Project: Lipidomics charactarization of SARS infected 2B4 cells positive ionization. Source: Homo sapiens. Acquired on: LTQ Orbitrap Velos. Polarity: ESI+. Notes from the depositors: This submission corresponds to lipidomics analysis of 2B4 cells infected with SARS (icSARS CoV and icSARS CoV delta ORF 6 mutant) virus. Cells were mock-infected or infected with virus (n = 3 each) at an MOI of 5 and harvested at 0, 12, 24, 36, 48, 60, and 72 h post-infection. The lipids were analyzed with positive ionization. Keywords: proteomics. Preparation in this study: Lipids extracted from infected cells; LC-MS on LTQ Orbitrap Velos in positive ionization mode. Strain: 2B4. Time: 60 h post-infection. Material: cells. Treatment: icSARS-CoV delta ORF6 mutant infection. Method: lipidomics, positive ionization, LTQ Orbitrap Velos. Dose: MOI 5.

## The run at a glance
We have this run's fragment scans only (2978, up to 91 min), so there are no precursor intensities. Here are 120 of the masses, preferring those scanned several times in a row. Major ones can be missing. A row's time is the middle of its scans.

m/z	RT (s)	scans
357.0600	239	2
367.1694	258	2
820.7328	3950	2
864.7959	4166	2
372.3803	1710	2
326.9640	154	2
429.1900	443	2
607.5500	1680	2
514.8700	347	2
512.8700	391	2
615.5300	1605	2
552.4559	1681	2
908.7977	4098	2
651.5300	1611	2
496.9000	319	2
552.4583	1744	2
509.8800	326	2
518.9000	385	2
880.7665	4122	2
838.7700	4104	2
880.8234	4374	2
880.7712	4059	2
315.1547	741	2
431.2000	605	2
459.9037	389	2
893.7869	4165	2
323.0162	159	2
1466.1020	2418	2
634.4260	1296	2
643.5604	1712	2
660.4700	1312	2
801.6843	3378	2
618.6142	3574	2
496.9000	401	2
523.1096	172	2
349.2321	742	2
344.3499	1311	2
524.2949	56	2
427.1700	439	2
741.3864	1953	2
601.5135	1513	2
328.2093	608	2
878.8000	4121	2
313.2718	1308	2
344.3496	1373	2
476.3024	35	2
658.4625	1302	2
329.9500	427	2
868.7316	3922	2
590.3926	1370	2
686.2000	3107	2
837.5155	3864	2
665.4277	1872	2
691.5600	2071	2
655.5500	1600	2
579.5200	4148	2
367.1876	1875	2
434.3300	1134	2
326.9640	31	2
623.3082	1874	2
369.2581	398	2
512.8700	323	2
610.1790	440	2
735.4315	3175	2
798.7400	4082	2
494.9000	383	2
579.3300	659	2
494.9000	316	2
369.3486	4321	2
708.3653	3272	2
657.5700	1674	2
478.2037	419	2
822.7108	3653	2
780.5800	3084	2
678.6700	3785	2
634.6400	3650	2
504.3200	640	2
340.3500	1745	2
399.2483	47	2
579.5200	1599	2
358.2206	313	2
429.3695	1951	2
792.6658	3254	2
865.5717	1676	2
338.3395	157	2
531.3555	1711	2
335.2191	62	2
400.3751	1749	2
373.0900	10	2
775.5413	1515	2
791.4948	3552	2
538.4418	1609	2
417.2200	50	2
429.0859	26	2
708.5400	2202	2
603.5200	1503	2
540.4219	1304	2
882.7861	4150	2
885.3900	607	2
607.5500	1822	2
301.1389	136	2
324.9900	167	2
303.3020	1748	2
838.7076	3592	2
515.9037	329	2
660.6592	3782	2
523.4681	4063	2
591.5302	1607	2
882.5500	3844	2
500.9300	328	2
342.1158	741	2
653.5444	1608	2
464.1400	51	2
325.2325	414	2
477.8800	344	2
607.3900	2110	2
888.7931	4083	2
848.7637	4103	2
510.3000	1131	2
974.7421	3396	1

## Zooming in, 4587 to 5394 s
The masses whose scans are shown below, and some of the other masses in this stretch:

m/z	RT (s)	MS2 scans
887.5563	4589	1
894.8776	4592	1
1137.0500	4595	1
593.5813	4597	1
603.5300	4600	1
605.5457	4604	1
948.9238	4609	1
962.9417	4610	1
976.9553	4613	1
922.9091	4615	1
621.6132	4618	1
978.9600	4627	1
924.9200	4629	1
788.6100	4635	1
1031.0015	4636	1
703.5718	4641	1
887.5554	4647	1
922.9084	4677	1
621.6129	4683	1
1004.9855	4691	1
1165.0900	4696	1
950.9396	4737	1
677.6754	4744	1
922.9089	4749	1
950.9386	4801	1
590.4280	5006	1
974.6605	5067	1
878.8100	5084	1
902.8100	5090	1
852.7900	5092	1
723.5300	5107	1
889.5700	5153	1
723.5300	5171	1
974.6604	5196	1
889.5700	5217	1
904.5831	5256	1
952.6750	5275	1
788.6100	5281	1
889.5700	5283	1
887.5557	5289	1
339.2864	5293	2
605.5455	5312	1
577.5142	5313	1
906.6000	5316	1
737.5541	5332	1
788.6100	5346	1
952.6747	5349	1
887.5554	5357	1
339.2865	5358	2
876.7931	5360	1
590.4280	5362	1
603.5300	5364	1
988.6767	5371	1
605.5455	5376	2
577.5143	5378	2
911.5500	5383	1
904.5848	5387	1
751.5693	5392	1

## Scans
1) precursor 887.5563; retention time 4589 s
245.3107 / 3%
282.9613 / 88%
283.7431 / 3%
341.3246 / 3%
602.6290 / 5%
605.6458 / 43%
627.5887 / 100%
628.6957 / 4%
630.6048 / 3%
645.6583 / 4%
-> Ion C45H85NaO13P+, likely [M+Na]+ of C45H85O13P; structure open. Confidence 0.93. Class: Glycerophospholipids. A better scan would help confirm this.
Assigned peaks:
- 627.5887 = C39H79O5+

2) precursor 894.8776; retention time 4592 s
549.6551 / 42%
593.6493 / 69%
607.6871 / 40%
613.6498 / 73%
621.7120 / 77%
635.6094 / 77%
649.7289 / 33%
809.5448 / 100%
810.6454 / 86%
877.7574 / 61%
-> Best ion formula, uncertain: C57H116NO5+. A better scan would help confirm this.

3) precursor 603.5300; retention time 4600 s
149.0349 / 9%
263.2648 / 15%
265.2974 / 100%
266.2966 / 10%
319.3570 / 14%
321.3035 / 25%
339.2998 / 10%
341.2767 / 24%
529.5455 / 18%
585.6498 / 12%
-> The ion is C39H71O4+. A better scan would help confirm this. Some main peaks are unassigned, so the spectrum may be mixed.

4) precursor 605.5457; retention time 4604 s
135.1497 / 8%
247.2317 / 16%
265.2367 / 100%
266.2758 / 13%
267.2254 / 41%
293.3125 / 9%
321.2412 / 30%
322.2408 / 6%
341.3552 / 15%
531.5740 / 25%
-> Best ion formula, uncertain: C39H73O4+. A better scan would help confirm this.

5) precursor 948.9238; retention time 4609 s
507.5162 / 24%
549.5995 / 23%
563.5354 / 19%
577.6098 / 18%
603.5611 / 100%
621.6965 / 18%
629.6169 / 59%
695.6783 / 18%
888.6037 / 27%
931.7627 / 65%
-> Best ion formula, uncertain: C61H122NO5+. A better scan would help confirm this.

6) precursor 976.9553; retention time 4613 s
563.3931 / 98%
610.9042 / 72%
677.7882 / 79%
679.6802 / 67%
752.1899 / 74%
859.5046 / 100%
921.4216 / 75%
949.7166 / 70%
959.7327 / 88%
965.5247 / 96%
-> Best ion formula, uncertain: C63H126NO5+. A better scan would help confirm this.

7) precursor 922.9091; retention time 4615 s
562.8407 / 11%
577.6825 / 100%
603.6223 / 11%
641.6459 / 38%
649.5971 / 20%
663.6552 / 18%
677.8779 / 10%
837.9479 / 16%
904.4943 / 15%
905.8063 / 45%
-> Best ion formula, uncertain: C59H120NO5+. A better scan would help confirm this.

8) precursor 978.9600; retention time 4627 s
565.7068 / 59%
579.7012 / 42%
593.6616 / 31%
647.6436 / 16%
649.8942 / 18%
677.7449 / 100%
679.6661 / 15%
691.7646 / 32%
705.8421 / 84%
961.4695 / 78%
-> Best ion formula, uncertain: C63H126NO5+. The selected precursor is its M+2 isotope peak.

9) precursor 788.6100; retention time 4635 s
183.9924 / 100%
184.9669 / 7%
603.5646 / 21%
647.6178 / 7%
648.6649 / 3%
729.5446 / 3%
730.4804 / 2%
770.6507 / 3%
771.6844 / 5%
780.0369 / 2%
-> Ion C44H87NO8P+, likely [M+H]+ of C44H86NO8P; structure open. Confidence 0.81. Class: Glycerophospholipids. A better scan would help confirm this.
Assigned peaks:
- 603.5646 = C40H75O3+

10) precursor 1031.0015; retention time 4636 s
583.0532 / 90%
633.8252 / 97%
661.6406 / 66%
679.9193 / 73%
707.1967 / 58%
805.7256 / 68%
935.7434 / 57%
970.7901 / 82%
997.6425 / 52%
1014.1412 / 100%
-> Best ion formula, uncertain: C67H132NO5+. A better scan would help confirm this.

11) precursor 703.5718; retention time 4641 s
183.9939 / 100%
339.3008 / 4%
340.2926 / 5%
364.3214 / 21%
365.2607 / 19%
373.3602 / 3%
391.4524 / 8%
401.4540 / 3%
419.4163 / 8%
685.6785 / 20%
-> Best ion formula, uncertain: C39H80N2O6P+. A better scan would help confirm this.

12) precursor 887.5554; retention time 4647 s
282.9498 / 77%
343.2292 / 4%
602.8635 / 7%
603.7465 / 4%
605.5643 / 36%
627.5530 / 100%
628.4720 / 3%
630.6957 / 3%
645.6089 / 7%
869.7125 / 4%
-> Best ion formula, uncertain: C45H85NaO13P+. A better scan would help confirm this.

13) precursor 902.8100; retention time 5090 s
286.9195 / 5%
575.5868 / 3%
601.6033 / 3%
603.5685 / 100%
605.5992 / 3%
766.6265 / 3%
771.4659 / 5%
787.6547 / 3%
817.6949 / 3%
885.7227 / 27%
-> Ion C57H108NO6+, likely [M+NH4]+ of C57H104O6; structure open. Confidence 0.92. Class: Glycerolipids.
Assigned peaks:
- 603.5685 = C40H75O3+

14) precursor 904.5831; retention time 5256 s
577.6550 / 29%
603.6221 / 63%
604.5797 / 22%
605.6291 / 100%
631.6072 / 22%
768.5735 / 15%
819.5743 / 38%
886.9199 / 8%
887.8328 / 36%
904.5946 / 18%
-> Best ion formula, uncertain: C47H87NO13P+. A better scan would help confirm this.

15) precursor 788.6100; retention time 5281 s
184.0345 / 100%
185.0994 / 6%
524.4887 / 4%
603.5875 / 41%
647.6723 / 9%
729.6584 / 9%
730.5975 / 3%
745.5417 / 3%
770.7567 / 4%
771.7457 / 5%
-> Best ion formula, uncertain: C44H87NO8P+. A better scan would help confirm this. Confidence 0.72.
Assigned peaks:
- 184.0345 = C8H8O5+•

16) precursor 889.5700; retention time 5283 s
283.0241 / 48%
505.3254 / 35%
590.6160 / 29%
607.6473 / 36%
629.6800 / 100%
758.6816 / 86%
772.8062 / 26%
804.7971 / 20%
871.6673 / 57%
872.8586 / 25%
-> Best ion formula, uncertain: C47H86O13P+. Another ion of the same compound would help confirm this. Some main peaks are unassigned, so the spectrum may be mixed.

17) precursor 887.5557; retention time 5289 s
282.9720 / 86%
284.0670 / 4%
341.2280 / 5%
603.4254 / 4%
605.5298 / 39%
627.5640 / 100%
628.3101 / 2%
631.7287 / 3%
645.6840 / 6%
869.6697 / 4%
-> A weak lead: PI 38:4, C47H83O13P, [M+H]+. A better scan would help confirm this. Confidence 0.64.
Assigned peaks:
- 605.5298 = C35H73O7+
- 627.5640 = C42H75O3+

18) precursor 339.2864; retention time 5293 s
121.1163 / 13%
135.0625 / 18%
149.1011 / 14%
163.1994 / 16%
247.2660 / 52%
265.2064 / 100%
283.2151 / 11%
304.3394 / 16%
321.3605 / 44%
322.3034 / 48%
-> Best ion formula, uncertain: C21H39O3+. A better scan would help confirm this. Some main peaks are unassigned, so the spectrum may be mixed.

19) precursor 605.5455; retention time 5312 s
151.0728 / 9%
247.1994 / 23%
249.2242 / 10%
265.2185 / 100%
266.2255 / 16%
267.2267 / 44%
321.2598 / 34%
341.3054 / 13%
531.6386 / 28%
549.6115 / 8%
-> The ion is C39H73O4+. A better scan would help confirm this.

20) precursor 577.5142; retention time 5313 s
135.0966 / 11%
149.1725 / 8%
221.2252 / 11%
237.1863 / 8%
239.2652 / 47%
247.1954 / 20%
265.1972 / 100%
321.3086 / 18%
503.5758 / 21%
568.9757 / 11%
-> The ion is C37H69O4+. A better scan would help confirm this.

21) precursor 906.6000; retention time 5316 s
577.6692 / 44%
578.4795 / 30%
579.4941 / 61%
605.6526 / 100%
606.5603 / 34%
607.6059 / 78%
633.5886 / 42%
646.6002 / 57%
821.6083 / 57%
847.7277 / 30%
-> Best ion formula, uncertain: C47H89NO13P+. Confidence 0.57.
Assigned peaks:
- 578.4795 = C36H67O3P+•
- 579.4941 = C36H67O5+
- 605.6526 = C42H85O+
- 633.5886 = C38H82O4P+

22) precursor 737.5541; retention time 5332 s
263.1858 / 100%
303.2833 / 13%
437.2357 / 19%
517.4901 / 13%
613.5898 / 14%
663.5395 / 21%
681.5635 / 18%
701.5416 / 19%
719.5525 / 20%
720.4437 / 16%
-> Best ion formula, uncertain: C42H78N2O6P+.

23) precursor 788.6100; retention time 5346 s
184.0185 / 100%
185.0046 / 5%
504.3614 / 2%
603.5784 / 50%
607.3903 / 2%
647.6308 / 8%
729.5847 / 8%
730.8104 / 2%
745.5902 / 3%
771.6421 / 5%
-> Best ion formula, uncertain: C44H87NO8P+. A better scan would help confirm this. Some main peaks are unassigned, so the spectrum may be mixed.

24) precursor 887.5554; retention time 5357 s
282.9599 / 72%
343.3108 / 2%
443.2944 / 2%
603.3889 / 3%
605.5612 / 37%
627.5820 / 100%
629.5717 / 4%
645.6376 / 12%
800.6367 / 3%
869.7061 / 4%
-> A weak lead: PI 38:4, C47H83O13P, [M+H]+. A better scan would help confirm this. Confidence 0.68.

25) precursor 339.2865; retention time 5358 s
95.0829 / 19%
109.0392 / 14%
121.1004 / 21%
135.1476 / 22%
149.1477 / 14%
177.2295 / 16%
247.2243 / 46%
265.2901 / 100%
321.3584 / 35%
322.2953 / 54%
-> Best ion formula, uncertain: C21H39O3+. A better scan would help confirm this.

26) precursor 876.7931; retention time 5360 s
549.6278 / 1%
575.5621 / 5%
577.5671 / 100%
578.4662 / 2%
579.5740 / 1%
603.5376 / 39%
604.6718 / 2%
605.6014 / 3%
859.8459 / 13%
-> Best ion formula, uncertain: C55H106NO6+.

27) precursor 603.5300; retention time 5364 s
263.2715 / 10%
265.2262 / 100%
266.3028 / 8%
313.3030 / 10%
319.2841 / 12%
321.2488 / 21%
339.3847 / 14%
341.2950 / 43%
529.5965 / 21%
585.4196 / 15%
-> Best ion formula, uncertain: C39H71O4+. Some main peaks are unassigned, so the spectrum may be mixed.

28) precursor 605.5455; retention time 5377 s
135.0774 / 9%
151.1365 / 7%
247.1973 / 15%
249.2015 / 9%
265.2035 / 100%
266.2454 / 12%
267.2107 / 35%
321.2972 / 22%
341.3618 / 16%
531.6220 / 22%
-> Best ion formula, uncertain: C39H73O4+. A better scan would help confirm this.

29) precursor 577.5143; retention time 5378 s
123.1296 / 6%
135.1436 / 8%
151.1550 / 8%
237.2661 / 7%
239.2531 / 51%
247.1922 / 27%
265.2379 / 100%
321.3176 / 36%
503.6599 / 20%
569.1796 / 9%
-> The ion is C37H69O4+. A better scan would help confirm this.

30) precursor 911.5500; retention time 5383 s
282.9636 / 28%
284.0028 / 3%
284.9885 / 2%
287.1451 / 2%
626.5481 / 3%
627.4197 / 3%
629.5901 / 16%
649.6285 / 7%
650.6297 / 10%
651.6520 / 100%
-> Best ion formula, uncertain: C49H82O13P+. The selected precursor is its M+2 isotope peak.

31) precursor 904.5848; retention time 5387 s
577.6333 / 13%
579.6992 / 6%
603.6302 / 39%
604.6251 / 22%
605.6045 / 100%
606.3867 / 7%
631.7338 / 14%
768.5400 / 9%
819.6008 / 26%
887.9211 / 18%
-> Best ion formula, uncertain: C47H87NO13P+.

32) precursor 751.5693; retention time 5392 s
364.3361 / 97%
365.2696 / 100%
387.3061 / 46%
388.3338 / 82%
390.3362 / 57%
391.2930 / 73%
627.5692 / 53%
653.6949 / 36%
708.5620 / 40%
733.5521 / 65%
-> Best ion formula, uncertain: C43H80N2O6P+.

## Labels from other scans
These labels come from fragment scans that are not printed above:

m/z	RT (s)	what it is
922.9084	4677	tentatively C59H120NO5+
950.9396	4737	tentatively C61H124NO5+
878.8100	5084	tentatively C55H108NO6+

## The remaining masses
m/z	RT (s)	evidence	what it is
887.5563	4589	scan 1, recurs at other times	probably C45H85O13P [M+Na]+ (perhaps background, or a peak's tail)
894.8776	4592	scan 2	tentatively C57H116NO5+
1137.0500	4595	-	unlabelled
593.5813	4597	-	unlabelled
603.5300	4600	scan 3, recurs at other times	probably C39H71O4+ (the spectrum may be mixed) (perhaps background, or a peak's tail)
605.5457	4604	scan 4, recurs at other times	tentatively C39H73O4+ (perhaps background, or a peak's tail)
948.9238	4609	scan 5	tentatively C61H122NO5+
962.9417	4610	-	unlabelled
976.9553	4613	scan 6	tentatively C63H126NO5+
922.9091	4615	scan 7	tentatively C59H120NO5+
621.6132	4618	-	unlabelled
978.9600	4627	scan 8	perhaps an isotope peak of C63H126NO5+
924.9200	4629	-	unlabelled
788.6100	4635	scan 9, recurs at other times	probably C44H86NO8P [M+H]+ (perhaps background, or a peak's tail)
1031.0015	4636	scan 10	tentatively C67H132NO5+
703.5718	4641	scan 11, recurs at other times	tentatively C39H80N2O6P+ (perhaps background, or a peak's tail)
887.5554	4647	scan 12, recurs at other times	tentatively C45H85NaO13P+ (perhaps background, or a peak's tail)
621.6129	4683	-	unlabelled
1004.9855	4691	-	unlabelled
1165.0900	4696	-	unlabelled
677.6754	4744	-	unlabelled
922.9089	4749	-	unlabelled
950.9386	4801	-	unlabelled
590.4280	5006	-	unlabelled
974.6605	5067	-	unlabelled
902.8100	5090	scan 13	probably C57H104O6 [M+NH4]+
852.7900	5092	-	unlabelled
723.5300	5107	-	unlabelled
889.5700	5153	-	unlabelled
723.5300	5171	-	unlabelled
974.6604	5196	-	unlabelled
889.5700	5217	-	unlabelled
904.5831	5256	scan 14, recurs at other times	tentatively C47H87NO13P+ (perhaps background, or a peak's tail)
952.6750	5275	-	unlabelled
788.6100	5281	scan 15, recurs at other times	tentatively C44H87NO8P+ (perhaps background, or a peak's tail)
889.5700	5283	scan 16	tentatively C47H86O13P+ (the spectrum may be mixed)
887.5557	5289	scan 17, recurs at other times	tentatively PI 38:4, C47H83O13P [M+H]+ (perhaps background, or a peak's tail)
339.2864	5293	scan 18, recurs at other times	tentatively C21H39O3+ (the spectrum may be mixed) (perhaps background, or a peak's tail)
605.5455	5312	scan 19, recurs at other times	probably C39H73O4+ (perhaps background, or a peak's tail)
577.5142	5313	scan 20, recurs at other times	probably C37H69O4+ (perhaps background, or a peak's tail)
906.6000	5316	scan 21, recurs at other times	tentatively C47H89NO13P+ (perhaps background, or a peak's tail)
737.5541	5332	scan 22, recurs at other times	tentatively C42H78N2O6P+ (perhaps background, or a peak's tail)
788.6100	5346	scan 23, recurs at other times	tentatively C44H87NO8P+ (the spectrum may be mixed) (perhaps background, or a peak's tail)
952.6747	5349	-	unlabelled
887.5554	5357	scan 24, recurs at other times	tentatively PI 38:4, C47H83O13P [M+H]+ (perhaps background, or a peak's tail)
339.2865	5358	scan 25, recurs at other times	tentatively C21H39O3+ (perhaps background, or a peak's tail)
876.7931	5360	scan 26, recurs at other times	tentatively C55H106NO6+ (perhaps background, or a peak's tail)
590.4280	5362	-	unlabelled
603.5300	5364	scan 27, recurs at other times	tentatively C39H71O4+ (the spectrum may be mixed) (perhaps background, or a peak's tail)
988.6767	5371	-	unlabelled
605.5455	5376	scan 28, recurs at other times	tentatively C39H73O4+ (perhaps background, or a peak's tail)
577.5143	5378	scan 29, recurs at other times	probably C37H69O4+ (perhaps background, or a peak's tail)
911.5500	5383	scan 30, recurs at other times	perhaps an isotope peak of C49H82O13P+ (perhaps background, or a peak's tail)
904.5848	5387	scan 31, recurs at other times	tentatively C47H87NO13P+ (perhaps background, or a peak's tail)
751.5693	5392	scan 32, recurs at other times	tentatively C43H80N2O6P+ (perhaps background, or a peak's tail)